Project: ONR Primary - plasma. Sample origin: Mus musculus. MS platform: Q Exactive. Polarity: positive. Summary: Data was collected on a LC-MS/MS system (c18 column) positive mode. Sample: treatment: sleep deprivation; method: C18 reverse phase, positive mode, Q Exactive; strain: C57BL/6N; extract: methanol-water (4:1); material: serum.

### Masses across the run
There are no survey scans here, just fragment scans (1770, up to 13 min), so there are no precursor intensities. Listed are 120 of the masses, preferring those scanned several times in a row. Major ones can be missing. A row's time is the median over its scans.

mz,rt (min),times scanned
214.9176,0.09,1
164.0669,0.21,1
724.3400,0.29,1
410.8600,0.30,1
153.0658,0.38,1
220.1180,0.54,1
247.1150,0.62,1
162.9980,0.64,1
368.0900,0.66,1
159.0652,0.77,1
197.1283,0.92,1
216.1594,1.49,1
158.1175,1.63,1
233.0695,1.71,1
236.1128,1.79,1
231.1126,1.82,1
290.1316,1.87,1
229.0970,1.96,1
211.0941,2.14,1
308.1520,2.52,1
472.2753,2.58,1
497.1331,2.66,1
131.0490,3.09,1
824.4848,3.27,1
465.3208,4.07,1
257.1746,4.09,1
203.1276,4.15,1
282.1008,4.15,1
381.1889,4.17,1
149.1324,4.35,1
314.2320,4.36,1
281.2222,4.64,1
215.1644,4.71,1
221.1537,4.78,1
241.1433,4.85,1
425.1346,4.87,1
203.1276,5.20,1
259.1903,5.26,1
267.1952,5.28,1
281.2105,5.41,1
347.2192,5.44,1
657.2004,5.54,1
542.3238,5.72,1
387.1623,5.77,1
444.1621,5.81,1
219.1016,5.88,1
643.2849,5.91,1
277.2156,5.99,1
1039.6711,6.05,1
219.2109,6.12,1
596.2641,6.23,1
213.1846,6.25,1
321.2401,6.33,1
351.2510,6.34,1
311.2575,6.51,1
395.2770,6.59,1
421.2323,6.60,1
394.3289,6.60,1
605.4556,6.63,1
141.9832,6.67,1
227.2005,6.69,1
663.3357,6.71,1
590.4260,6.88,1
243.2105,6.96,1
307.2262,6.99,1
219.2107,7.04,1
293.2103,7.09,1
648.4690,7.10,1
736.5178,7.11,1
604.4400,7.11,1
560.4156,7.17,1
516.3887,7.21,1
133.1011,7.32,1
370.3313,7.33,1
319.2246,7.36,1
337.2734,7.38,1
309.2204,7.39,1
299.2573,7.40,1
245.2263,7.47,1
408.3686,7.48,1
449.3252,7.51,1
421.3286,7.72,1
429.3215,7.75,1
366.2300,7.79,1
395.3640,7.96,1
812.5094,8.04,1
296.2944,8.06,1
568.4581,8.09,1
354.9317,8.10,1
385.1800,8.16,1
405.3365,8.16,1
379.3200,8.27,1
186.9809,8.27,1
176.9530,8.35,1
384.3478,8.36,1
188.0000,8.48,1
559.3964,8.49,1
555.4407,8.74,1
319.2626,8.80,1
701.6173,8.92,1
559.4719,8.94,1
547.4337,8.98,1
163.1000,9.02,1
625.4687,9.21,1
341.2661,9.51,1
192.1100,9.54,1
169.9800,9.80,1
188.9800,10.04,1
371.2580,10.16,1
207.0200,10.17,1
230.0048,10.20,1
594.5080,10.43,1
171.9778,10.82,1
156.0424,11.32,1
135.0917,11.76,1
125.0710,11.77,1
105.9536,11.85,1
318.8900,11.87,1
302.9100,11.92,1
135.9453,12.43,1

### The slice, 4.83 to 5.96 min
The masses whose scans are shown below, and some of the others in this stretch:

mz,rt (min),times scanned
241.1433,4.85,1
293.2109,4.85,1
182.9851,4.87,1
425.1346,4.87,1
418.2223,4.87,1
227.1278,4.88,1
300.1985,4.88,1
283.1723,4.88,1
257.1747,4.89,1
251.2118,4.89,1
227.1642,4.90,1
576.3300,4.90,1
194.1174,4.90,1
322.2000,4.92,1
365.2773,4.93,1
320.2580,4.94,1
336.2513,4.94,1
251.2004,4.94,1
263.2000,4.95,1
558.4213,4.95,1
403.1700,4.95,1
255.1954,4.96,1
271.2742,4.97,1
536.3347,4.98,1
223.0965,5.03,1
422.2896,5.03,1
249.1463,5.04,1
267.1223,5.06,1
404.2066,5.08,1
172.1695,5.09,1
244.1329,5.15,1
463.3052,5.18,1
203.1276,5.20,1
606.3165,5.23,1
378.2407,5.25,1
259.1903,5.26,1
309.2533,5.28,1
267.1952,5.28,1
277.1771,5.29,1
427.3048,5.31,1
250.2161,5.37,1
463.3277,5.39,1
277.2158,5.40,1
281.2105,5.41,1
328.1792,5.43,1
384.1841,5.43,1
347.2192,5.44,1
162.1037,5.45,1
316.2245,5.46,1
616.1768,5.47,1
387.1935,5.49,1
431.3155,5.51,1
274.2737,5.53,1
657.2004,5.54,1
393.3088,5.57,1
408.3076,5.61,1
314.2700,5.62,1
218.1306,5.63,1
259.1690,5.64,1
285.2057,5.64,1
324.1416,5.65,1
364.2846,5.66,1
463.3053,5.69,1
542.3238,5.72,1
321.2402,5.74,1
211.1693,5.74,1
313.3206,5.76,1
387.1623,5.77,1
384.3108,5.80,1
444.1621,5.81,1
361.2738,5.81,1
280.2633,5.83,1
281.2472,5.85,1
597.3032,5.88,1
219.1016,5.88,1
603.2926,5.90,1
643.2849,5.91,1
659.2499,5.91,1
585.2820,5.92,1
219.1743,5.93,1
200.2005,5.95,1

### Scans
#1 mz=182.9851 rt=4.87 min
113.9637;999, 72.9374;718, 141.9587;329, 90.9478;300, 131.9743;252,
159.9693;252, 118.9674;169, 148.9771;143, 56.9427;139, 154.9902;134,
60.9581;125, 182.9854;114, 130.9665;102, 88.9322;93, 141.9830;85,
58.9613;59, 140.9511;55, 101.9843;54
Likely inorganic or metal-containing ion. (p = 0.80)

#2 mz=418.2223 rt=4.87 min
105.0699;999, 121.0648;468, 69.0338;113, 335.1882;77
Ion formula probably C23H32NO6+. A better scan would help confirm this. (p = 0.72).
Peaks:
121.0648: C8H9O+
105.0699: C8H9+
69.0338: C4H5O+

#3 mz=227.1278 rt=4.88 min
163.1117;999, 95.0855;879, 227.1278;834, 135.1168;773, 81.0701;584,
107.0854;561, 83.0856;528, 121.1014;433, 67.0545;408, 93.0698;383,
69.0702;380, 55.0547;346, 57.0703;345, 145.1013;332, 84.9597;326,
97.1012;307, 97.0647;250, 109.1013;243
Level 3: related to the [M+H-H2O]+ ion of Dodecanedioic acid, O=C(O)CCCCCCCCCCC(=O)O, with +O -H2 (+13.9793 Da). Ion formula C12H19O4+. The formula is firmer than the structure.
Peaks:
227.1278: precursor
163.1117: C11H15O+ (CH2O2 + H2O lost)
135.1168: C10H15+ (C2H4O4 lost)
121.1014: C9H13+
109.1013: C8H13+
107.0854: C8H11+
97.1012: C7H13+
97.0647: C6H9O+
95.0855: C7H11+
93.0698: C7H9+
83.0856: C6H11+
81.0701: C6H9+
69.0702: C5H9+
67.0545: C5H7+
57.0703: C4H9+
55.0547: C4H7+

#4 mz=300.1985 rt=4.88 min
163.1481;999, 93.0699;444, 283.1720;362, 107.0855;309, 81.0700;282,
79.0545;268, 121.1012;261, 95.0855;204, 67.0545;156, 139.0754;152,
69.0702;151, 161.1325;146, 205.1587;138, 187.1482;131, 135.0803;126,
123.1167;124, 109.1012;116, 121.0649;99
Composition C16H30NO2S+; not identified further. (p = 0.93).
Peaks:
283.1720: C16H27O2S+ (NH3 lost)
205.1587: C14H21O+
187.1482: C14H19+
163.1481: C12H19+
161.1325: C12H17+
139.0754: C8H11O2+
135.0803: C9H11O+
123.1167: C9H15+
121.1012: C9H13+
121.0649: C8H9O+
109.1012: C8H13+
107.0855: C8H11+
95.0855: C7H11+
93.0699: C7H9+
81.0700: C6H9+
79.0545: C6H7+
69.0702: C5H9+
67.0545: C5H7+

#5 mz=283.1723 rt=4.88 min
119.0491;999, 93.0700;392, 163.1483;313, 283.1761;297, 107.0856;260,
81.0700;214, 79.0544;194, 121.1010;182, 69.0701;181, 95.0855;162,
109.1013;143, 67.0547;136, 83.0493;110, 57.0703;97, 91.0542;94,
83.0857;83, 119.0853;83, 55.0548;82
Composition C16H27O2S+; not identified further. This ion alone may not settle the call. (p = 0.91).
Peaks:
163.1483: C12H19+
121.1010: C9H13+
119.0853: C9H11+
119.0491: C8H7O+
109.1013: C8H13+
107.0856: C8H11+
95.0855: C7H11+
93.0700: C7H9+
91.0542: C7H7+
83.0857: C6H11+
83.0493: C5H7O+
81.0700: C6H9+
79.0544: C6H7+
69.0701: C5H9+
67.0547: C5H7+
57.0703: C4H9+
55.0548: C4H7+

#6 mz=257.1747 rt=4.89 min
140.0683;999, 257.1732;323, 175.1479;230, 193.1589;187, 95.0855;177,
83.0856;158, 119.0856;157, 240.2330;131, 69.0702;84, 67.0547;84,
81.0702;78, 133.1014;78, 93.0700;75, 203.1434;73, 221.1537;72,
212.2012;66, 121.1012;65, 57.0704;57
C14H25O4+; most likely C14H24O4 as [M+H]+. No structure assigned.

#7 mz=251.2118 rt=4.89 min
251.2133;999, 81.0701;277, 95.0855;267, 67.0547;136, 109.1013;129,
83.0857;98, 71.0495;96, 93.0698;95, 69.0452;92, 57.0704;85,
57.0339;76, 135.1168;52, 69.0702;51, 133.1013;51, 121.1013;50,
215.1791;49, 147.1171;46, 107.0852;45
Ranked ion formulas (unconfirmed): C15H27N2O+, score 0.75. The first would be C15H26N2O as [M+H]+. Under C15H27N2O+: assigned product ions: 147.1171 C11H15+, 135.1168 C10H15+, 133.1013 C10H13+, 121.1013 C9H13+, 109.1013 C8H13+, 107.0852 C8H11+, 95.0855 C7H11+, 93.0698 C7H9+, 83.0857 C6H11+, 81.0701 C6H9+, 71.0495 C4H7O+, 69.0702 C5H9+, 69.0452 C3H5N2+, 67.0547 C5H7+, 57.0704 C4H9+, 57.0339 C3H5O+.

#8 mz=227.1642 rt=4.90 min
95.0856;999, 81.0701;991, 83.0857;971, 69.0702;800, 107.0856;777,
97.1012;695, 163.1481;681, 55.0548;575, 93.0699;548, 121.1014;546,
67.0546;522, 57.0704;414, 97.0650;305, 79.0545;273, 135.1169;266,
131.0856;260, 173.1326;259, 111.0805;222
[M+H-H2O]+ of C13H24O4; a weak lead is Brassylic acid, O=C(O)CCCCCCCCCCCC(=O)O or something close to it. (p = 0.65).
Peaks:
173.1326: C13H17+ (3 H2O lost)
163.1481: C12H19+ (CH2O2 + H2O lost)
135.1169: C10H15+ (C3H8O3 lost)
131.0856: C10H11+
121.1014: C9H13+
111.0805: C7H11O+
107.0856: C8H11+
97.1012: C7H13+
97.0650: C6H9O+
95.0856: C7H11+
93.0699: C7H9+
83.0857: C6H11+
81.0701: C6H9+
79.0545: C6H7+
69.0702: C5H9+
67.0546: C5H7+
57.0704: C4H9+
55.0548: C4H7+

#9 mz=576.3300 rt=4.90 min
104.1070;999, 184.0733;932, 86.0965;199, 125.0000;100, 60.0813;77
C28H51NO9P+; most likely C28H50NO9P as [M+H]+. No structure assigned. (p = 0.98). Likely class: Glycerophospholipids.
Peaks:
184.0733: C5H15NO4P+
125.0000: C2H6O4P+
104.1070: C5H14NO+
86.0965: C5H12N+
60.0813: C3H10N+

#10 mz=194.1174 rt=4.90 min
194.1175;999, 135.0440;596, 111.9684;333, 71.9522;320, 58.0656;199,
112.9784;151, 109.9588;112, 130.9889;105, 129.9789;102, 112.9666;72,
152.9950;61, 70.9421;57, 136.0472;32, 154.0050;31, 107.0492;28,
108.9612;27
C11H16NO2+; most likely C11H16NO2 as [M]+. No structure assigned.

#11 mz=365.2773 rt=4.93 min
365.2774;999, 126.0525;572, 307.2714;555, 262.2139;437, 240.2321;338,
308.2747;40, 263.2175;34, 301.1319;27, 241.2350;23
[M+Na]+ of C19H38N2O3: Lauramidopropyl betaine, CCCCCCCCCCCC(=O)NCCC[N+](C)(C)CC(=O)[O-], or an isomer much like it. (p = 0.94). Likely class: Carboxylic acids and derivatives.
Peaks:
365.2774: precursor
307.2714: C17H36N2NaO+ (C2H2O2 lost)
262.2139: C15H29NNaO+
240.2321: C15H30NO+
126.0525: C4H9NNaO2+

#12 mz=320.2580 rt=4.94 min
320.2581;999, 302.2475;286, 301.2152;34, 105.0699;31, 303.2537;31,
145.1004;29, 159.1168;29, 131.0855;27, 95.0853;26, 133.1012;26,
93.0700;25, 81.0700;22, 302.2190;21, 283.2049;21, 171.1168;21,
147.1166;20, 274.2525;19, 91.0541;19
Composition C20H34NO2+; not identified further. (p = 1.00).
Peaks:
320.2581: precursor
302.2475: C20H32NO+ (H2O lost)
274.2525: C19H32N+ (CH2O2 lost)
171.1168: C13H15+
159.1168: C12H15+
147.1166: C11H15+
145.1004: C11H13+
133.1012: C10H13+
131.0855: C10H11+
105.0699: C8H9+
95.0853: C7H11+
93.0700: C7H9+
91.0541: C7H7+
81.0700: C6H9+

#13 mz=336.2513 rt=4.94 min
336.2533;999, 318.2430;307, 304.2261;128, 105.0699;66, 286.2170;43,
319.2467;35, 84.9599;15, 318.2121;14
C20H34NO3+; most likely C20H33NO3 as [M+H]+. No structure assigned. (p = 0.90).
Peaks:
336.2533: precursor
318.2430: C20H32NO2+ (H2O lost)
304.2261: C19H30NO2+ (CH4O lost)
286.2170: C19H28NO+
105.0699: C8H9+

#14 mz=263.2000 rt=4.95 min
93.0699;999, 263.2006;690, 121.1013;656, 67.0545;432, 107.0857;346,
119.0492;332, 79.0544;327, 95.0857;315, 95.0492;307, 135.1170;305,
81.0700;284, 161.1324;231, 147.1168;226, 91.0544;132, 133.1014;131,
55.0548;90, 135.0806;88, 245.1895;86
Composition C17H27O2+; not identified further. (p = 1.00).
Peaks:
263.2006: precursor
245.1895: C17H25O+ (H2O lost)
161.1324: C12H17+
147.1168: C11H15+
135.1170: C10H15+
135.0806: C9H11O+
133.1014: C10H13+
121.1013: C9H13+
119.0492: C8H7O+
107.0857: C8H11+
95.0857: C7H11+
95.0492: C6H7O+
93.0699: C7H9+
91.0544: C7H7+
81.0700: C6H9+
79.0544: C6H7+
67.0545: C5H7+
55.0548: C4H7+

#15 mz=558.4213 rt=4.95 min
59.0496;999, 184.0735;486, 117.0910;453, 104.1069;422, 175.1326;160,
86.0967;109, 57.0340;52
Small ions: 117.0910 C6H13O2+, 104.1069 C5H14NO+, 86.0967 C5H12N+, 59.0496 C3H7O+, 57.0340 C3H5O+.

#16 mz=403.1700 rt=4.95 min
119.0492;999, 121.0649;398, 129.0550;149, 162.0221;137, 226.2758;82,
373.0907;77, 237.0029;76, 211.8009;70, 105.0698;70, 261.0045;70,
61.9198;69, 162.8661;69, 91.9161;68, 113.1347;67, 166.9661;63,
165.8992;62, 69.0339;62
Small ions: 129.0550 C6H9O3+, 121.0649 C8H9O+, 105.0698 C8H9+, 69.0339 C4H5O+. Ranked ion formulas (unconfirmed): C17H27N2O9+, score 0.12.

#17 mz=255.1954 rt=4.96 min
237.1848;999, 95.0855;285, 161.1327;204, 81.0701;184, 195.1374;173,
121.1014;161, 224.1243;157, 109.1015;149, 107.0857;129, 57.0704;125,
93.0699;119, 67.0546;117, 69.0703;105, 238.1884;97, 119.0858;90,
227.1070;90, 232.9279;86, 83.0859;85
Composition C15H27O3+; not identified further. (p = 1.00).
Peaks:
237.1848: C15H25O2+ (H2O lost)
195.1374: C12H19O2+ (C3H8O lost)
161.1327: C12H17+
121.1014: C9H13+
119.0858: C9H11+
109.1015: C8H13+
107.0857: C8H11+
95.0855: C7H11+
93.0699: C7H9+
83.0859: C6H11+
81.0701: C6H9+
69.0703: C5H9+
67.0546: C5H7+
57.0704: C4H9+

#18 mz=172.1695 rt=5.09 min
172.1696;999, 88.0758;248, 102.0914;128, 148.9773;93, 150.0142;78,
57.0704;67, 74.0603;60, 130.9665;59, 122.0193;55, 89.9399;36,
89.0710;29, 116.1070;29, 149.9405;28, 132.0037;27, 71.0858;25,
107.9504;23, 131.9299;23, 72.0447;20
C10H22NO+; most likely C10H21NO as [M+H]+. No structure assigned. (p = 0.99).
Ranked candidates for C10H21NO [M+H]+:
0.48 Decanamide, CCCCCCCCCC(N)=O
0.52 none of these
Peaks:
172.1696: precursor
116.1070: C6H14NO+ (C4H8 lost)
102.0914: C5H12NO+ (C5H10 lost)
88.0758: C4H10NO+ (C6H12 lost)
74.0603: C3H8NO+ (C7H14 lost)
72.0447: C3H6NO+
71.0858: C5H11+
57.0704: C4H9+

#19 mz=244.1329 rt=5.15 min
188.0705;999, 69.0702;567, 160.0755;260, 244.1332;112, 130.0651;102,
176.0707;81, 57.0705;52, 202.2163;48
Composition C15H18NO2+; not identified further. (p = 1.00). Likely class: Indoles and derivatives.
Peaks:
244.1332: precursor
188.0705: C11H10NO2+ (C4H8 lost)
176.0707: C10H10NO2+ (C5H8 lost)
160.0755: C10H10NO+ (C5H8O lost)
130.0651: C9H8N+
69.0702: C5H9+
57.0705: C4H9+

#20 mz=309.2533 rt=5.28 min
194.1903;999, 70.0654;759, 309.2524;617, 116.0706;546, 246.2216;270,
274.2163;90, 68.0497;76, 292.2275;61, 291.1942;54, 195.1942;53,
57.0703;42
Ion formula probably C18H33N2O2+. (p = 0.88). Likely class: Carboxylic acids and derivatives.
Peaks:
309.2524: precursor
292.2275: C18H30NO2+ (NH3 lost)
274.2163: C18H28NO+ (H2O + NH3 lost)
246.2216: C17H28N+ (CH5NO2 lost)
194.1903: C13H24N+
116.0706: C5H10NO2+
70.0654: C4H8N+
68.0497: C4H6N+
57.0703: C4H9+

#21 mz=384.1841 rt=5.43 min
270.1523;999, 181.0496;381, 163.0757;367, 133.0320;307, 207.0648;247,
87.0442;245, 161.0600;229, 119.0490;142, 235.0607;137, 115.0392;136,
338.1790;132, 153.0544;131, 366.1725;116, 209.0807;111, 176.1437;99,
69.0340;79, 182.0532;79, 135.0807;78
Ion C19H30NO5S+; neutral C19H29NO5S, RDBE 6; structure open.
Peaks:
366.1725: C19H28NO4S+ (H2O lost)
338.1790: C18H28NO3S+ (CH2O2 lost)
270.1523: C14H24NO2S+
235.0607: C12H11O5+
209.0807: C11H13O4+
207.0648: C11H11O4+
181.0496: C9H9O4+
176.1437: C12H18N+
163.0757: C10H11O2+
161.0600: C10H9O2+
153.0544: C8H9O3+
135.0807: C9H11O+
133.0320: C5H9O2S+
119.0490: C8H7O+
115.0392: C5H7O3+
87.0442: C4H7O2+
69.0340: C4H5O+

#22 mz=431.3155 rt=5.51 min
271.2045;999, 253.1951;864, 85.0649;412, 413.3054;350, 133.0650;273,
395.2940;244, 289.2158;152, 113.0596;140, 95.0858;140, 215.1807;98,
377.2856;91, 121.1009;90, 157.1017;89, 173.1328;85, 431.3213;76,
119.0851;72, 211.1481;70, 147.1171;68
C27H43O4+; most likely C27H42O4 as [M+H]+. No structure assigned. (p = 0.83).
Peaks:
413.3054: C27H41O3+ (H2O lost)
395.2940: C27H39O2+ (2 H2O lost)
289.2158: C19H29O2+
253.1951: C19H25+
211.1481: C16H19+
173.1328: C13H17+
157.1017: C12H13+
147.1171: C11H15+
133.0650: C9H9O+
121.1009: C9H13+
119.0851: C9H11+
113.0596: C6H9O2+
95.0858: C7H11+
85.0649: C5H9O+

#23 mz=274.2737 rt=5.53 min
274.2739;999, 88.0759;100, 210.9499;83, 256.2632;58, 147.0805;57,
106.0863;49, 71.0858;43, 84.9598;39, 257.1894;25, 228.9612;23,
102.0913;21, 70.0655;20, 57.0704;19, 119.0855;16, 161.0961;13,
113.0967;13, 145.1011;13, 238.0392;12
Composition C16H36NO2+; not identified further. (p = 1.00).
Peaks:
274.2739: precursor
256.2632: C16H34NO+ (H2O lost)
113.0967: C7H13O+
71.0858: C5H11+
57.0704: C4H9+

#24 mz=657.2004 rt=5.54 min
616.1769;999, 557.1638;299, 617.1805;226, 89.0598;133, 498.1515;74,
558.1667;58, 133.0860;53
Small ions: 133.0860 C6H13O3+, 89.0598 C4H9O2+.

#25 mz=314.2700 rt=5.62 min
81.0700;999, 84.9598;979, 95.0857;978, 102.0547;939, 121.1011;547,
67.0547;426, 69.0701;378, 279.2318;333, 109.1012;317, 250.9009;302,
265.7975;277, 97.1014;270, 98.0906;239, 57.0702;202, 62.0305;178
Small ions: 109.1012 C8H13+, 102.0547 C4H8NO2+, 97.1014 C7H13+, 95.0857 C7H11+, 81.0700 C6H9+, 69.0701 C5H9+, 67.0547 C5H7+, 57.0702 C4H9+.

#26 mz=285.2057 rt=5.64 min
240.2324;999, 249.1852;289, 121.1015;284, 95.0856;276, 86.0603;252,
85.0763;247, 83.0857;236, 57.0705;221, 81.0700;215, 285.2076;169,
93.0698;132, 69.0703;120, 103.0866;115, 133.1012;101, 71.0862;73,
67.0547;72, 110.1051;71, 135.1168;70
Ion formula probably C16H29O4+. (p = 0.52).
Peaks:
285.2076: precursor
249.1852: C16H25O2+ (2 H2O lost)
135.1168: C10H15+
133.1012: C10H13+
121.1015: C9H13+
95.0856: C7H11+
93.0698: C7H9+
83.0857: C6H11+
81.0700: C6H9+
71.0862: C5H11+
69.0703: C5H9+
67.0547: C5H7+
57.0705: C4H9+

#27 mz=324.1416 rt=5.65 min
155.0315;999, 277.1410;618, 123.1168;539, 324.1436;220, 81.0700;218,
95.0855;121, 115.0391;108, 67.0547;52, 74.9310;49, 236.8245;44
C14H23NNaO6+; most likely C14H23NO6 as [M+Na]+. No structure assigned. (p = 0.95). Likely class: Fatty Acyls.
Peaks:
324.1436: precursor
155.0315: C5H8NaO4+
123.1168: C9H15+
115.0391: C5H7O3+
95.0855: C7H11+
81.0700: C6H9+
67.0547: C5H7+

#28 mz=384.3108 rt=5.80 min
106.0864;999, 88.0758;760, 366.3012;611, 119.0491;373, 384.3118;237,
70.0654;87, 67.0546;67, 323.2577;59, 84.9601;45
Composition C22H42NO4+; not identified further. (p = 0.99). Likely class: Fatty Acyls.
Peaks:
384.3118: precursor
366.3012: C22H40NO3+ (H2O lost)
323.2577: C20H35O3+ (C2H7NO lost)
119.0491: C8H7O+
106.0864: C4H12NO2+
88.0758: C4H10NO+
70.0654: C4H8N+
67.0546: C5H7+

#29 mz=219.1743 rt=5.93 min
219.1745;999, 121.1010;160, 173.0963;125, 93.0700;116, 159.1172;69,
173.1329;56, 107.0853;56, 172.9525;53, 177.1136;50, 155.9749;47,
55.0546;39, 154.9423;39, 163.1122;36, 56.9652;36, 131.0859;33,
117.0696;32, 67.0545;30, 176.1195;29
Composition C15H23O+; not identified further. (p = 0.99). Likely class: Prenol lipids.
Ranked candidates for C15H22O [M+H]+:
0.17 Turmerone, CC(C)=CC(=O)CC(C)C1=CCC(C)=CC1
0.11 C=C(C)C12CC=C(C)C(C1)C(=O)CC2CC
0.08 CC(C)=CC(=O)CC1(C)C2CC3C(C2)C31C
0.64 none of these
Peaks:
219.1745: precursor
176.1195: C12H16O+•
173.1329: C13H17+ (C2H6O lost)
163.1122: C11H15O+ (C4H8 lost)
159.1172: C12H15+ (C3H8O lost)
131.0859: C10H11+ (C5H12O lost)
121.1010: C9H13+ (C6H10O lost)
117.0696: C9H9+
107.0853: C8H11+
93.0700: C7H9+
67.0545: C5H7+
55.0546: C4H7+

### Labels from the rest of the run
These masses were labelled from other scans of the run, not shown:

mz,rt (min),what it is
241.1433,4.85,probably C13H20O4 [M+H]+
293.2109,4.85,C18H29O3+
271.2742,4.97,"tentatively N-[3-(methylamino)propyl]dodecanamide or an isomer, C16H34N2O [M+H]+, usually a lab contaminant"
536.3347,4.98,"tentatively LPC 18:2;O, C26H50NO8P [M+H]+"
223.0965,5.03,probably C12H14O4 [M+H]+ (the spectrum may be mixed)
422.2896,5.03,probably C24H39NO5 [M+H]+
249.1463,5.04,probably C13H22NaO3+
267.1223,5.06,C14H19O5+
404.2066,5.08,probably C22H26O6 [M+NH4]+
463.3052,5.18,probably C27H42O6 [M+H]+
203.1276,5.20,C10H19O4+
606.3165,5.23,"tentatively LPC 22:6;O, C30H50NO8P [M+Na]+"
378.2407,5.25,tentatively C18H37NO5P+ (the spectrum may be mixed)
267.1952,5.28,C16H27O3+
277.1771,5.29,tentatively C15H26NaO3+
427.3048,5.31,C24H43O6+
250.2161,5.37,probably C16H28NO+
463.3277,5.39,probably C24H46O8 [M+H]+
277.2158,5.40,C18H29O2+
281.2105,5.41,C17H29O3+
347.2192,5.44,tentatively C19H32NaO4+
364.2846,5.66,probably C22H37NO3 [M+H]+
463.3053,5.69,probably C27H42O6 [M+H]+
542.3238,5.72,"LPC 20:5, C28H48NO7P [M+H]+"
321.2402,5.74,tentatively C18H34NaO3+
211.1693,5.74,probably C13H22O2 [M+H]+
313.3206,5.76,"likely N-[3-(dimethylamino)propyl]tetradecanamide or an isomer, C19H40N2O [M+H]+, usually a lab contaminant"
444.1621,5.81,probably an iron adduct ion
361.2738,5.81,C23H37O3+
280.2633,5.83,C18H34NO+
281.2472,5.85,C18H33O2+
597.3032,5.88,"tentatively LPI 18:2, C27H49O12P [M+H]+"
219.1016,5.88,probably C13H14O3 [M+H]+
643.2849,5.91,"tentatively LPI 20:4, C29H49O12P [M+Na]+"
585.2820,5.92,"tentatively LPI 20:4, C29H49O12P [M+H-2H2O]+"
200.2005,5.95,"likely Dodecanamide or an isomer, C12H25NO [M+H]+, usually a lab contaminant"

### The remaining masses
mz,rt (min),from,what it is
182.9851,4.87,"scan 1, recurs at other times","probably an inorganic or metal-containing ion (perhaps background, or a peak's tail)"
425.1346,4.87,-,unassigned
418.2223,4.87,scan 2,tentatively C23H32NO6+
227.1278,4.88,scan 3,C12H19O4+
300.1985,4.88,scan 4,C16H30NO2S+
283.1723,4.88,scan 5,probably C16H27O2S+
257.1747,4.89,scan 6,probably C14H24O4 [M+H]+
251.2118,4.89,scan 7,unassigned
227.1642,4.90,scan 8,"tentatively Brassylic acid or an isomer, C13H24O4 [M+H-H2O]+, usually a lab contaminant"
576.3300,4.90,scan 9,probably C28H50NO9P [M+H]+
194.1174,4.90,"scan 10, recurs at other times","probably C11H16NO2 [M]+ (perhaps background, or a peak's tail)"
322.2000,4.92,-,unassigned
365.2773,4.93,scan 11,"Lauramidopropyl betaine or an isomer, C19H38N2O3 [M+Na]+, usually a lab contaminant"
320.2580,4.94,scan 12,C20H34NO2+
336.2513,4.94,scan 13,probably C20H33NO3 [M+H]+
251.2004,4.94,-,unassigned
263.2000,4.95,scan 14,C17H27O2+
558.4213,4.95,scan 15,unassigned
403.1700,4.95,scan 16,unassigned
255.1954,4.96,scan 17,C15H27O3+
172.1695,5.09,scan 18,probably C10H21NO [M+H]+
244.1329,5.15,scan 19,C15H18NO2+
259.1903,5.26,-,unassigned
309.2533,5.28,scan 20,tentatively C18H33N2O2+
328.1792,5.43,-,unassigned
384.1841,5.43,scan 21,C19H30NO5S+
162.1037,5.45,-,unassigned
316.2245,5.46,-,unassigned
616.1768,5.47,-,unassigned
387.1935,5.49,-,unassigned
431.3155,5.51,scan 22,probably C27H42O4 [M+H]+
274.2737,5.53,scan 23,C16H36NO2+
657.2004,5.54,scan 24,unassigned
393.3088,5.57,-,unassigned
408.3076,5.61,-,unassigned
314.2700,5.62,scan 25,unassigned
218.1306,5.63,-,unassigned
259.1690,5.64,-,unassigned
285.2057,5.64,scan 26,tentatively C16H29O4+
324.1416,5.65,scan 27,probably C14H23NO6 [M+Na]+
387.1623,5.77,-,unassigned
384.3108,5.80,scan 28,C22H42NO4+
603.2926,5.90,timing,probably [M+H-H2O]+ of the molecule that gives 585.2820 (tentatively LPI 20:4)
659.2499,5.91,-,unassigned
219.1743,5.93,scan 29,C15H23O+

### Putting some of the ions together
- At 5.92 min, 2 masses probably come from one molecule, tentatively LPI 20:4 (C29H49O12P): 585.2820 [M+H-2H2O]+ and 603.2926 [M+H-H2O]+.